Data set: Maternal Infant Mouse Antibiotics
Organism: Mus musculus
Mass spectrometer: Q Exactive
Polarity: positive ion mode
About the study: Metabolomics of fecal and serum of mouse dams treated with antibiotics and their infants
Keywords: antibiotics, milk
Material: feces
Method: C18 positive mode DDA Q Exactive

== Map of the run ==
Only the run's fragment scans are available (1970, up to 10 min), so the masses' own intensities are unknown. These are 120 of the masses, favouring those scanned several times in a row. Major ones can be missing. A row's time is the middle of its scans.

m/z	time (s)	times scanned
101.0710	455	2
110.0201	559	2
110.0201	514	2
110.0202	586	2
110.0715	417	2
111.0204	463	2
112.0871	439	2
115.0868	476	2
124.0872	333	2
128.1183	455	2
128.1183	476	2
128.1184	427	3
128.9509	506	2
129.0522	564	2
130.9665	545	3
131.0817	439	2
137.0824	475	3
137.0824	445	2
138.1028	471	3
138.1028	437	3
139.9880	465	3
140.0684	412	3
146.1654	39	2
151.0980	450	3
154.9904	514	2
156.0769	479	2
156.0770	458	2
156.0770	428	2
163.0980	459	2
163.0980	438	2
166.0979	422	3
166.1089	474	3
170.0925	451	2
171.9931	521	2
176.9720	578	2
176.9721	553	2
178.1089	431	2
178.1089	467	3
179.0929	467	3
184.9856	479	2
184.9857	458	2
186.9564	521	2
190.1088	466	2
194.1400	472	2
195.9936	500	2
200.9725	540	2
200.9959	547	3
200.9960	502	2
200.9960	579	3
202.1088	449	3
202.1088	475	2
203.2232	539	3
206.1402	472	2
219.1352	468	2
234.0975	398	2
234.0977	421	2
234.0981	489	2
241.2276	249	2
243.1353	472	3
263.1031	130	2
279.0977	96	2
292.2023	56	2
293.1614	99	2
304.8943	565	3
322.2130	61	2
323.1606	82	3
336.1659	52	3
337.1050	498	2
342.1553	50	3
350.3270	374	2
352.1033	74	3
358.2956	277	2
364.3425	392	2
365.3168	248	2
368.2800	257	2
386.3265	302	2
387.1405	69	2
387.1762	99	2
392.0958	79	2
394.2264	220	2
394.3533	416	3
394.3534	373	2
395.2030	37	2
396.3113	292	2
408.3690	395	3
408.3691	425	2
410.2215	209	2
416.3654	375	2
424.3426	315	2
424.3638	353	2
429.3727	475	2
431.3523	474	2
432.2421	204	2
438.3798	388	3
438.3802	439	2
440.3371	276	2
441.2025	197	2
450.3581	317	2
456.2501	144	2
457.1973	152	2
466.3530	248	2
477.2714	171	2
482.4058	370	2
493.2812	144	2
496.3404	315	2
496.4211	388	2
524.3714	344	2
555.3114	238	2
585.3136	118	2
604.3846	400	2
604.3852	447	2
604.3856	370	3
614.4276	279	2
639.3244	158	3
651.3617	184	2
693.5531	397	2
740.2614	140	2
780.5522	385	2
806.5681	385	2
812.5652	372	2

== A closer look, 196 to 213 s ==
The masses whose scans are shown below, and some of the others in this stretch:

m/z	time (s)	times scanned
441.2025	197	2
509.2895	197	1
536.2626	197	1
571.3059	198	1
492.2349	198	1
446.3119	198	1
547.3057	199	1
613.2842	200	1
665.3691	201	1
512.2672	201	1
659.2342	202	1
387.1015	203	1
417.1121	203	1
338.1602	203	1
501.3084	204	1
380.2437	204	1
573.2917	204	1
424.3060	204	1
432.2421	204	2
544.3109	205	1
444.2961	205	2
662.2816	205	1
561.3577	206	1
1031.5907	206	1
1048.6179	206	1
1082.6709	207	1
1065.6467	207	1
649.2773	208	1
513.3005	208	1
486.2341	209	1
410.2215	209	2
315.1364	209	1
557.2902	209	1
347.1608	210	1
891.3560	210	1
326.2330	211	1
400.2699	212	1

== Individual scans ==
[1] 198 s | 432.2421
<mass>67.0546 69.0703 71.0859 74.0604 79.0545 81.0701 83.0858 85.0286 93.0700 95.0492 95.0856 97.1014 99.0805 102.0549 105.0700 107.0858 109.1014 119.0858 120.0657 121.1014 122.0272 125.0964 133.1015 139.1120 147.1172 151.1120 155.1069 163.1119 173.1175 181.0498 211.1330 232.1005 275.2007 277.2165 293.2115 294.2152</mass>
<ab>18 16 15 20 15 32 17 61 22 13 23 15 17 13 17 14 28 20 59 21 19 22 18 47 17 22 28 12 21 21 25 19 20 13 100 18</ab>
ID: Ion C21H38NO6S+, likely [M+H]+ of C21H37NO6S; structure open. (p = 0.72).
Peak formulas, by exact mass: 293.2115 C18H29O3+; 277.2165 C18H29O2+; 275.2007 C18H27O2+; 232.1005 C10H18NO3S+; 211.1330 C12H19O3+; 181.0498 C9H9O4+; 173.1175 C9H17O3+; 163.1119 C11H15O+; 155.1069 C9H15O2+; 151.1120 C10H15O+; 147.1172 C11H15+; 139.1120 C9H15O+; 133.1015 C10H13+; 125.0964 C8H13O+; 122.0272 C3H8NO2S+; 121.1014 C9H13+; 120.0657 C4H10NO3+; 119.0858 C9H11+; 109.1014 C8H13+; 107.0858 C8H11+; 105.0700 C8H9+; 102.0549 C4H8NO2+; 99.0805 C6H11O+; 97.1014 C7H13+; 95.0856 C7H11+; 95.0492 C6H7O+; 93.0700 C7H9+; 85.0286 C4H5O2+; 83.0858 C6H11+; 81.0701 C6H9+; 79.0545 C6H7+; 74.0604 C3H8NO+; 71.0859 C5H11+; 69.0703 C5H9+; 67.0546 C5H7+

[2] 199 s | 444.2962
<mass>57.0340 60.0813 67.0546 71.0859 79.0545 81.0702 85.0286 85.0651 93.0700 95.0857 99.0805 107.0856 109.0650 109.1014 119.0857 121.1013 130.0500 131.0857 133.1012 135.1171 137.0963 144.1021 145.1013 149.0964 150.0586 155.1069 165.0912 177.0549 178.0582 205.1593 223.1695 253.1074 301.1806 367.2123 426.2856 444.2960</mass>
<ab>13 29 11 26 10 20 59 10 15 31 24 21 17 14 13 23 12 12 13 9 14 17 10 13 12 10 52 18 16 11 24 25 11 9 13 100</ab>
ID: Ion formula probably C23H42NO7+. (p = 0.69).
Peak formulas, by exact mass: 444.2960 C23H42NO7+ precursor; 426.2856 C23H40NO6+; 367.2123 C20H31O6+; 223.1695 C14H23O2+; 205.1593 C14H21O+; 177.0549 C10H9O3+; 165.0912 C10H13O2+; 155.1069 C9H15O2+; 149.0964 C10H13O+; 145.1013 C11H13+; 144.1021 C7H14NO2+; 137.0963 C9H13O+; 135.1171 C10H15+; 133.1012 C10H13+; 131.0857 C10H11+; 130.0500 C5H8NO3+; 121.1013 C9H13+; 119.0857 C9H11+; 109.1014 C8H13+; 109.0650 C7H9O+; 107.0856 C8H11+; 99.0805 C6H11O+; 95.0857 C7H11+; 93.0700 C7H9+; 85.0651 C5H9O+; 85.0286 C4H5O2+; 81.0702 C6H9+; 79.0545 C6H7+; 71.0859 C5H11+; 67.0546 C5H7+; 60.0813 C3H10N+; 57.0340 C3H5O+

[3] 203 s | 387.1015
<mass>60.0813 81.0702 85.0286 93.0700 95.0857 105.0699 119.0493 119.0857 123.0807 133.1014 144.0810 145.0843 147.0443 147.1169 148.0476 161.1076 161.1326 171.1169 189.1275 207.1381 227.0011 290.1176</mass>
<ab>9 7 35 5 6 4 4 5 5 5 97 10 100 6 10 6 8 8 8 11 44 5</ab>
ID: Ion C19H19N2O5S+, likely [M+H]+ of C19H18N2O5S; structure open. (p = 0.96).
Candidates for C19H18N2O5S [M+H]+, with the chance of each: O=C(C=Cc1ccc(OS(=O)(=O)O)cc1)NCCc1c[nH]c2ccccc12 (in silico), p=22%; none of these, p=78%
Peak formulas, by exact mass: 290.1176 C19H16NO2+; 227.0011 C9H7O5S+; 171.1169 C13H15+; 161.1076 C10H13N2+; 147.1169 C11H15+; 147.0443 C9H7O2+; 144.0810 C10H10N+; 133.1014 C10H13+; 123.0807 C8H11O+; 119.0857 C9H11+; 119.0493 C8H7O+; 105.0699 C8H9+; 95.0857 C7H11+; 93.0700 C7H9+; 85.0286 C4H5O2+; 81.0702 C6H9+; 60.0813 C3H10N+

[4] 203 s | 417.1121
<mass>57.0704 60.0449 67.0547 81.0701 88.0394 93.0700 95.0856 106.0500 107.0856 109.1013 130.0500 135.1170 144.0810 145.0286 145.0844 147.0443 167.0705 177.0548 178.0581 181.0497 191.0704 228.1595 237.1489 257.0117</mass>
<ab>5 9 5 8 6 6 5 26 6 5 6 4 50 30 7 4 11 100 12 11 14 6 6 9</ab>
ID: Ion C20H21N2O6S+, likely [M+H]+ of C20H20N2O6S; structure open. (p = 0.96).
Candidates for C20H20N2O6S [M+H]+, with the chance of each: COc1cc(C=CC(=O)NCCc2c[nH]c3ccccc23)ccc1OS(=O)(=O)O (in silico), p=22%; none of these, p=78%
Peak formulas, by exact mass: 257.0117 C10H9O6S+; 191.0704 C11H11O3+; 181.0497 C9H9O4+; 177.0548 C10H9O3+; 167.0705 C9H11O3+; 147.0443 C9H7O2+; 145.0286 C9H5O2+; 144.0810 C10H10N+; 135.1170 C10H15+; 130.0500 C5H8NO3+; 109.1013 C8H13+; 107.0856 C8H11+; 106.0500 C3H8NO3+; 95.0856 C7H11+; 93.0700 C7H9+; 88.0394 C3H6NO2+; 81.0701 C6H9+; 67.0547 C5H7+; 60.0449 C2H6NO+; 57.0704 C4H9+

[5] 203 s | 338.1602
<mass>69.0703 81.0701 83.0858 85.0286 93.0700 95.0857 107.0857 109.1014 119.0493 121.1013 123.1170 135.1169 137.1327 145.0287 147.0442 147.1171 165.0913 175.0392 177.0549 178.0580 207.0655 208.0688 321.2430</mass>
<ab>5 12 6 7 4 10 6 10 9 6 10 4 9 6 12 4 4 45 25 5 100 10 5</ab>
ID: Ion formula C17H24NO6+; adduct and structure open. (p = 0.93).
Candidates for C17H23NO6 [M+H]+, with the chance of each: CCC(C)C(NC(=O)C=Cc1cc(OC)c(O)c(OC)c1)C(=O)O (in silico), p=10%; COc1cc(C=CC(=O)NC(CC(C)C)C(=O)O)cc(OC)c1O (in silico), p=10%; none of these, p=80%
Peak formulas, by exact mass: 207.0655 C11H11O4+; 177.0549 C10H9O3+; 175.0392 C10H7O3+; 165.0913 C10H13O2+; 147.1171 C11H15+; 147.0442 C9H7O2+; 145.0287 C9H5O2+; 137.1327 C10H17+; 135.1169 C10H15+; 123.1170 C9H15+; 121.1013 C9H13+; 119.0493 C8H7O+; 109.1014 C8H13+; 107.0857 C8H11+; 95.0857 C7H11+; 93.0700 C7H9+; 85.0286 C4H5O2+; 83.0858 C6H11+; 81.0701 C6H9+; 69.0703 C5H9+

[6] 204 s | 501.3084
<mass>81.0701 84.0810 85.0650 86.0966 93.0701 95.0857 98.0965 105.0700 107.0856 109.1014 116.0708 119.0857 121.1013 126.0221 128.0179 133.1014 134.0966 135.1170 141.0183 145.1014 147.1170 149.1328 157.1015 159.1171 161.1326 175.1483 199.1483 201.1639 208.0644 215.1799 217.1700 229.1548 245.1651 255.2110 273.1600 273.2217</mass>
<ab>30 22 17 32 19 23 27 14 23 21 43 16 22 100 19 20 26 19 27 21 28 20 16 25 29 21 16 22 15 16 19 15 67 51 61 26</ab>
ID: Ion C27H41N4O5+, likely [M+H]+ of C27H40N4O5; structure open. A better scan would help confirm this. (p = 0.72).
Peak formulas, by exact mass: 273.2217 C19H29O+; 273.1600 C16H21N2O2+; 255.2110 C19H27+; 245.1651 C15H21N2O+; 229.1548 C11H21N2O3+; 217.1700 C14H21N2+; 215.1799 C16H23+; 201.1639 C15H21+; 199.1483 C15H19+; 175.1483 C13H19+; 161.1326 C12H17+; 159.1171 C12H15+; 157.1015 C12H13+; 149.1328 C11H17+; 147.1170 C11H15+; 145.1014 C11H13+; 141.0183 C6H5O4+; 135.1170 C10H15+; 134.0966 C9H12N+; 133.1014 C10H13+; 121.1013 C9H13+; 119.0857 C9H11+; 116.0708 C5H10NO2+; 109.1014 C8H13+; 107.0856 C8H11+; 105.0700 C8H9+; 98.0965 C6H12N+; 95.0857 C7H11+; 93.0701 C7H9+; 86.0966 C5H12N+; 85.0650 C5H9O+; 84.0810 C5H10N+; 81.0701 C6H9+

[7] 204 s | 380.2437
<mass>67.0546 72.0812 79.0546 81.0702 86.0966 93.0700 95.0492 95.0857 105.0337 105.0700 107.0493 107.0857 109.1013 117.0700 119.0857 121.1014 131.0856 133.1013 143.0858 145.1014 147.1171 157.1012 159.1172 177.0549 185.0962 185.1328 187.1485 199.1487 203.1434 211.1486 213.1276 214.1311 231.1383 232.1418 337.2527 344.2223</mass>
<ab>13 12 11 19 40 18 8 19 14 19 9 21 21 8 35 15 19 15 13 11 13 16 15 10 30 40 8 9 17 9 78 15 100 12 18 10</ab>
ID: Ion formula C21H34NO5+; adduct and structure open. (p = 1.00).
Peak formulas, by exact mass: 344.2223 C21H30NO3+; 231.1383 C15H19O2+; 203.1434 C14H19O+; 199.1487 C15H19+; 187.1485 C14H19+; 185.1328 C14H17+; 185.0962 C13H13O+; 177.0549 C10H9O3+; 159.1172 C12H15+; 157.1012 C12H13+; 147.1171 C11H15+; 145.1014 C11H13+; 143.0858 C11H11+; 133.1013 C10H13+; 131.0856 C10H11+; 121.1014 C9H13+; 119.0857 C9H11+; 117.0700 C9H9+; 109.1013 C8H13+; 107.0857 C8H11+; 107.0493 C7H7O+; 105.0700 C8H9+; 105.0337 C7H5O+; 95.0857 C7H11+; 95.0492 C6H7O+; 93.0700 C7H9+; 86.0966 C5H12N+; 81.0702 C6H9+; 79.0546 C6H7+; 72.0812 C4H10N+; 67.0546 C5H7+

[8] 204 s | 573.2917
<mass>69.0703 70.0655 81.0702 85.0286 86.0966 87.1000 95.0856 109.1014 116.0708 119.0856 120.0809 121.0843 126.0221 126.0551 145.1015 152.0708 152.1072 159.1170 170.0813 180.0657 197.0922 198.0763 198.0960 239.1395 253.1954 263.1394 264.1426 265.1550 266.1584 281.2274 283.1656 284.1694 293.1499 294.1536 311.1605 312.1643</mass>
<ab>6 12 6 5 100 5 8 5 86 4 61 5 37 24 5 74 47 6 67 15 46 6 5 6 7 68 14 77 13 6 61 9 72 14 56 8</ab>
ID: Ion formula probably C29H41N4O8+. Another ion of the same compound would help confirm this. (p = 0.66).
Peak formulas, by exact mass: 311.1605 C15H23N2O5+; 293.1499 C15H21N2O4+; 283.1656 C14H23N2O4+; 281.2274 C21H29+; 265.1550 C14H21N2O3+; 263.1394 C14H19N2O3+; 253.1954 C19H25+; 239.1395 C12H19N2O3+; 198.0763 C9H12NO4+; 197.0922 C9H13N2O3+; 180.0657 C9H10NO3+; 170.0813 C8H12NO3+; 159.1170 C12H15+; 152.1072 C9H14NO+; 152.0708 C8H10NO2+; 145.1015 C11H13+; 126.0551 C6H8NO2+; 120.0809 C8H10N+; 119.0856 C9H11+; 116.0708 C5H10NO2+; 109.1014 C8H13+; 95.0856 C7H11+; 86.0966 C5H12N+; 85.0286 C4H5O2+; 81.0702 C6H9+; 70.0655 C4H8N+; 69.0703 C5H9+

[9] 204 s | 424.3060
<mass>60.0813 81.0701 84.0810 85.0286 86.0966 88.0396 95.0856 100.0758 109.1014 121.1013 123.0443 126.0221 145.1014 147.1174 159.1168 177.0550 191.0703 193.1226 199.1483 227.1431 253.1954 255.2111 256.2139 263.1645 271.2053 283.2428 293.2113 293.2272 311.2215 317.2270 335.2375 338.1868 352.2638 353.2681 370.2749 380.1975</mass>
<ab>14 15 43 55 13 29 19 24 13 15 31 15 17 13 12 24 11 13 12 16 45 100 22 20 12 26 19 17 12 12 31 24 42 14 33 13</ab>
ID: Lipid: CAR 17:3;O (C24H41NO5, [M+H]+).
Peak formulas, by exact mass: 370.2749 C24H36NO2+; 352.2638 C24H34NO+; 335.2375 C24H31O+; 311.2215 C18H31O4+; 293.2272 C22H29+; 293.2113 C18H29O3+; 283.2428 C21H31+; 263.1645 C16H23O3+; 227.1431 C16H19O+; 199.1483 C15H19+; 193.1226 C12H17O2+; 191.0703 C11H11O3+; 177.0550 C10H9O3+; 159.1168 C12H15+; 147.1174 C11H15+; 145.1014 C11H13+; 123.0443 C7H7O2+; 121.1013 C9H13+; 109.1014 C8H13+; 100.0758 C5H10NO+; 95.0856 C7H11+; 88.0396 C3H6NO2+; 86.0966 C5H12N+; 85.0286 C4H5O2+; 84.0810 C5H10N+; 81.0701 C6H9+; 60.0813 C3H10N+

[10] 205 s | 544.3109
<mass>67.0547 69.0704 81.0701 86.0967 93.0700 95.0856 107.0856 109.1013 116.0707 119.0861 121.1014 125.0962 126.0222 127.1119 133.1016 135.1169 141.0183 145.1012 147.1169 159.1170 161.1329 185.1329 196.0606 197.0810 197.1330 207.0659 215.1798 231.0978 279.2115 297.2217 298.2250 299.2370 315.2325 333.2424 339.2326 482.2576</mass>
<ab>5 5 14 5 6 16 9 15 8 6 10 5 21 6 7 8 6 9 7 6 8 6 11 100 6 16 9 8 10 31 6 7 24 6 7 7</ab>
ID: Low-mass fragments fit 161.1329 C12H17+, 159.1170 C12H15+, 147.1169 C11H15+, 145.1012 C11H13+, 141.0183 C6H5O4+, 135.1169 C10H15+, 133.1016 C10H13+, 127.1119 C8H15O+, 125.0962 C8H13O+, 121.1014 C9H13+, 119.0861 C9H11+, 116.0707 C5H10NO2+, 109.1013 C8H13+, 107.0856 C8H11+, 95.0856 C7H11+, 93.0700 C7H9+, 86.0967 C5H12N+, 81.0701 C6H9+, 69.0704 C5H9+, 67.0547 C5H7+. Formula: undetermined. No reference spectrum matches.

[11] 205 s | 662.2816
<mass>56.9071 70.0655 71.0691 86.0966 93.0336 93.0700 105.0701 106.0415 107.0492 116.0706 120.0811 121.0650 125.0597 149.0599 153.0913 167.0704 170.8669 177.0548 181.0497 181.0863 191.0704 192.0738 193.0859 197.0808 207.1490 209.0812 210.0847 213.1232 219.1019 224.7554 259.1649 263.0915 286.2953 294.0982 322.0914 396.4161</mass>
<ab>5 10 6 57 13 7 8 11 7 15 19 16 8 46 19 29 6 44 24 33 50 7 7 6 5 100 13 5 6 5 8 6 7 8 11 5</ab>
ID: Ion formula C33H44NO13+; adduct and structure open. (p = 1.00).
Peak formulas, by exact mass: 294.0982 C14H16NO6+; 263.0915 C14H15O5+; 219.1019 C13H15O3+; 209.0812 C11H13O4+; 197.0808 C10H13O4+; 193.0859 C11H13O3+; 191.0704 C11H11O3+; 181.0863 C10H13O3+; 181.0497 C9H9O4+; 177.0548 C10H9O3+; 167.0704 C9H11O3+; 153.0913 C9H13O2+; 149.0599 C9H9O2+; 125.0597 C7H9O2+; 121.0650 C8H9O+; 107.0492 C7H7O+; 106.0415 C7H6O+•; 105.0701 C8H9+; 93.0700 C7H9+; 93.0336 C6H5O+

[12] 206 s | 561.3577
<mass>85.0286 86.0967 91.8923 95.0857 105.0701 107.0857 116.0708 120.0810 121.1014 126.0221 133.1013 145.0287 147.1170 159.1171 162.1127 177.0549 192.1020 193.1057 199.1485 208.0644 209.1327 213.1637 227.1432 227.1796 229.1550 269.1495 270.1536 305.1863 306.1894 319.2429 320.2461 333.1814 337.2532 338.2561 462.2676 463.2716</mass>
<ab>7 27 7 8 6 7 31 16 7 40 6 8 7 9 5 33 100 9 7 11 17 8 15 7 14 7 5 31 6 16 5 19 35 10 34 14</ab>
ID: Ion formula probably C28H53N2O7S+. This spectrum alone may not be enough to confirm it. (p = 0.65).
Peak formulas, by exact mass: 462.2676 C26H40NO4S+; 337.2532 C16H37N2O3S+; 305.1863 C17H25N2O3+; 270.1536 C14H24NO2S+; 269.1495 C13H21N2O4+; 229.1550 C11H21N2O3+; 227.1796 C17H23+; 227.1432 C16H19O+; 213.1637 C16H21+; 208.0644 C7H14NO4S+; 199.1485 C15H19+; 192.1020 C11H14NO2+; 177.0549 C10H9O3+; 162.1127 C7H16NO3+; 159.1171 C12H15+; 147.1170 C11H15+; 145.0287 C9H5O2+; 133.1013 C10H13+; 126.0221 C2H8NO3S+; 121.1014 C9H13+; 120.0810 C8H10N+; 116.0708 C5H10NO2+; 107.0857 C8H11+; 105.0701 C8H9+; 95.0857 C7H11+; 86.0967 C5H12N+; 85.0286 C4H5O2+

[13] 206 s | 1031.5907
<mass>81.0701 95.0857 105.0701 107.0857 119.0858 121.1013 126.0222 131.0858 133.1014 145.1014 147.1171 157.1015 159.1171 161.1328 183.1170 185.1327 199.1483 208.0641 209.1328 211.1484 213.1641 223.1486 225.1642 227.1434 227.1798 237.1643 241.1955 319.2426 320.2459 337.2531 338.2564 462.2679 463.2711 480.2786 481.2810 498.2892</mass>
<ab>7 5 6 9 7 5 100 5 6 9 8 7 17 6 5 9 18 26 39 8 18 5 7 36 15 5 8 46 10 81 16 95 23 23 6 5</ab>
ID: Ion formula C52H91N2O14S2+; adduct and structure open. (p = 1.00).
Peak formulas, by exact mass: 498.2892 C26H44NO6S+; 480.2786 C26H42NO5S+; 462.2679 C26H40NO4S+; 241.1955 C18H25+; 227.1798 C17H23+; 227.1434 C16H19O+; 225.1642 C17H21+; 213.1641 C16H21+; 211.1484 C16H19+; 208.0641 C7H14NO4S+; 199.1483 C15H19+; 185.1327 C14H17+; 183.1170 C14H15+; 161.1328 C12H17+; 159.1171 C12H15+; 157.1015 C12H13+; 147.1171 C11H15+; 145.1014 C11H13+; 133.1014 C10H13+; 131.0858 C10H11+; 126.0222 C2H8NO3S+; 121.1013 C9H13+; 119.0858 C9H11+; 107.0857 C8H11+; 105.0701 C8H9+; 95.0857 C7H11+; 81.0701 C6H9+

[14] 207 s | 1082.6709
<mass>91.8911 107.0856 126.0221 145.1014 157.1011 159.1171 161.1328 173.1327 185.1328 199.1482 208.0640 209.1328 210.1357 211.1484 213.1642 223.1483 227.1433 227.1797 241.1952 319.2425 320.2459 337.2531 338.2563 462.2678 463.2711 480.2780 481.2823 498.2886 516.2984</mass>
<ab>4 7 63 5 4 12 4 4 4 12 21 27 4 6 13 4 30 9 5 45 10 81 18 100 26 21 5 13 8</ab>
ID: Low-mass fragments fit 159.1171 C12H15+, 107.0856 C8H11+. Formula: undetermined. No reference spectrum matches.

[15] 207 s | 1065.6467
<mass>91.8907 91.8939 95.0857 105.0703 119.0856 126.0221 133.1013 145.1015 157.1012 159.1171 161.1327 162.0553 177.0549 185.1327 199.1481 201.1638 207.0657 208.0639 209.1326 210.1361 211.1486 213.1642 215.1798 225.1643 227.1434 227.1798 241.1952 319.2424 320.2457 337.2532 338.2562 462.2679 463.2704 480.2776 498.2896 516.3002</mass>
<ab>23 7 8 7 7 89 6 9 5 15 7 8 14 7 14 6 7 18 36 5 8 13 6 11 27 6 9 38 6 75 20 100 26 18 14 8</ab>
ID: Low-mass fragments fit 161.1327 C12H17+, 159.1171 C12H15+, 157.1012 C12H13+, 145.1015 C11H13+, 133.1013 C10H13+, 119.0856 C9H11+, 105.0703 C8H9+, 95.0857 C7H11+. Formula: undetermined. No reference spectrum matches.

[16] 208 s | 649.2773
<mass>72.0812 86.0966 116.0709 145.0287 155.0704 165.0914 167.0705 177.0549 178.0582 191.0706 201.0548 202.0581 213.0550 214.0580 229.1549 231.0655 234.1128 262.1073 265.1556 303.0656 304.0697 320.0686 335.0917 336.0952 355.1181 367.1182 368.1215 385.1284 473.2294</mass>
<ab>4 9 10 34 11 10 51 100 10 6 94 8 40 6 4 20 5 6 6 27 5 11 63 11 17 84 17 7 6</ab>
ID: Ion C35H41N2O10+, likely [M+H]+ of C35H40N2O10; structure open. (p = 0.84).
Candidates for C35H40N2O10 [M+H]+, with the chance of each: COc1cc(C=CC(=O)NCCCCNC(=O)C=Cc2cc(OC)c3c(c2)C(CO)C(c2cc(OC)c(O)c(OC)c2)O3)ccc1O (in silico), p=10%; none of these, p=90%
Peak formulas, by exact mass: 473.2294 C25H33N2O7+; 385.1284 C21H21O7+; 367.1182 C21H19O6+; 355.1181 C20H19O6+; 335.0917 C20H15O5+; 320.0686 C19H12O5+•; 303.0656 C19H11O4+; 265.1556 C14H21N2O3+; 262.1073 C14H16NO4+; 234.1128 C13H16NO3+; 231.0655 C13H11O4+; 229.1549 C11H21N2O3+; 213.0550 C13H9O3+; 201.0548 C12H9O3+; 191.0706 C11H11O3+; 177.0549 C10H9O3+; 167.0705 C9H11O3+; 165.0914 C10H13O2+; 155.0704 C8H11O3+; 145.0287 C9H5O2+; 116.0709 C5H10NO2+; 86.0966 C5H12N+; 72.0812 C4H10N+

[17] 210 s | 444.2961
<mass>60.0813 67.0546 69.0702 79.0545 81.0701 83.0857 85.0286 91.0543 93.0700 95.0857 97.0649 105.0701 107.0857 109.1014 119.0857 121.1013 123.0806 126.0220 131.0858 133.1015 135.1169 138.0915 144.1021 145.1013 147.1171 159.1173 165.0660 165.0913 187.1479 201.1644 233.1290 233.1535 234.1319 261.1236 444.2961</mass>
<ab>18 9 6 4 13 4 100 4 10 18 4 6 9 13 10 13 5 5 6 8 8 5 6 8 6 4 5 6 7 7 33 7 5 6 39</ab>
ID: Ion C23H42NO7+, likely [M+H]+ of C23H41NO7; structure open. (p = 0.93).
Peak formulas, by exact mass: 444.2961 C23H42NO7+ precursor; 233.1535 C15H21O2+; 201.1644 C15H21+; 187.1479 C14H19+; 165.0913 C10H13O2+; 159.1173 C12H15+; 147.1171 C11H15+; 145.1013 C11H13+; 144.1021 C7H14NO2+; 138.0915 C8H12NO+; 135.1169 C10H15+; 133.1015 C10H13+; 131.0858 C10H11+; 123.0806 C8H11O+; 121.1013 C9H13+; 119.0857 C9H11+; 109.1014 C8H13+; 107.0857 C8H11+; 105.0701 C8H9+; 97.0649 C6H9O+; 95.0857 C7H11+; 93.0700 C7H9+; 91.0543 C7H7+; 85.0286 C4H5O2+; 83.0857 C6H11+; 81.0701 C6H9+; 79.0545 C6H7+; 69.0702 C5H9+; 67.0546 C5H7+; 60.0813 C3H10N+

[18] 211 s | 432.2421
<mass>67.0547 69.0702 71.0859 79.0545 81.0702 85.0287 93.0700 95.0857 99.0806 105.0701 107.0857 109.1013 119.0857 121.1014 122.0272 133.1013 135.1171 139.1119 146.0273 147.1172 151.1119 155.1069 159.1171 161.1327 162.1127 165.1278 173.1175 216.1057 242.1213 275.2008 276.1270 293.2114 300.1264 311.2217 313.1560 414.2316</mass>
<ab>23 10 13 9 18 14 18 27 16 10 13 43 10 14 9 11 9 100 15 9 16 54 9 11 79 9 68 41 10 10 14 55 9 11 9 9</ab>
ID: Ion formula probably C21H38NO6S+. A better scan would help confirm this. (p = 0.72).
Peak formulas, by exact mass: 414.2316 C21H36NO5S+; 311.2217 C18H31O4+; 300.1264 C14H22NO4S+; 293.2114 C18H29O3+; 276.1270 C12H22NO4S+; 275.2008 C18H27O2+; 242.1213 C12H20NO2S+; 216.1057 C10H18NO2S+; 173.1175 C9H17O3+; 165.1278 C11H17O+; 162.1127 C7H16NO3+; 161.1327 C12H17+; 159.1171 C12H15+; 155.1069 C9H15O2+; 151.1119 C10H15O+; 147.1172 C11H15+; 146.0273 C5H8NO2S+; 139.1119 C9H15O+; 135.1171 C10H15+; 133.1013 C10H13+; 122.0272 C3H8NO2S+; 121.1014 C9H13+; 119.0857 C9H11+; 109.1013 C8H13+; 107.0857 C8H11+; 105.0701 C8H9+; 99.0806 C6H11O+; 95.0857 C7H11+; 93.0700 C7H9+; 85.0287 C4H5O2+; 81.0702 C6H9+; 79.0545 C6H7+; 71.0859 C5H11+; 69.0702 C5H9+; 67.0547 C5H7+

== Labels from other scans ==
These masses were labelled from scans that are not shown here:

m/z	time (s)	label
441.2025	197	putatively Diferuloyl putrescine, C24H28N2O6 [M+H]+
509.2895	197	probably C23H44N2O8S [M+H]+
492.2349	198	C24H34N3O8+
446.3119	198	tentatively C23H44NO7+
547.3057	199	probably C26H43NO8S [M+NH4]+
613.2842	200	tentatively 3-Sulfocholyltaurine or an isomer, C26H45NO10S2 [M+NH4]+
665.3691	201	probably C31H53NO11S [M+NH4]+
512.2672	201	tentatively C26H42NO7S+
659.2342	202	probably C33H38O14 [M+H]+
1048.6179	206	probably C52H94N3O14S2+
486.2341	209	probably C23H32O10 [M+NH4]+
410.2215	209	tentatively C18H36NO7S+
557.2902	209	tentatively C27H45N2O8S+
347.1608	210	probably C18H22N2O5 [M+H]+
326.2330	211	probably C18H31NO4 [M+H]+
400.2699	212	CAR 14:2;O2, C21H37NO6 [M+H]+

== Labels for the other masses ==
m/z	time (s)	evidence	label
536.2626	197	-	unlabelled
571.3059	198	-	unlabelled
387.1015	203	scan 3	probably C19H18N2O5S [M+H]+
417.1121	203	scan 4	probably C20H20N2O6S [M+H]+
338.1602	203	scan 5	C17H24NO6+
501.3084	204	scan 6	probably C27H40N4O5 [M+H]+
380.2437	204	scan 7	C21H34NO5+
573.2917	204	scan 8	tentatively C29H41N4O8+
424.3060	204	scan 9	CAR 17:3;O, C24H41NO5 [M+H]+
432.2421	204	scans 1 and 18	probably C21H37NO6S [M+H]+
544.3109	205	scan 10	unlabelled
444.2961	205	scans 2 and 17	probably C23H41NO7 [M+H]+
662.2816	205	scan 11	C33H44NO13+
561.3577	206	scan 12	tentatively C28H53N2O7S+
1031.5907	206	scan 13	C52H91N2O14S2+
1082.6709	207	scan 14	unlabelled
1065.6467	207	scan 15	unlabelled
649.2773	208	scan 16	probably C35H40N2O10 [M+H]+
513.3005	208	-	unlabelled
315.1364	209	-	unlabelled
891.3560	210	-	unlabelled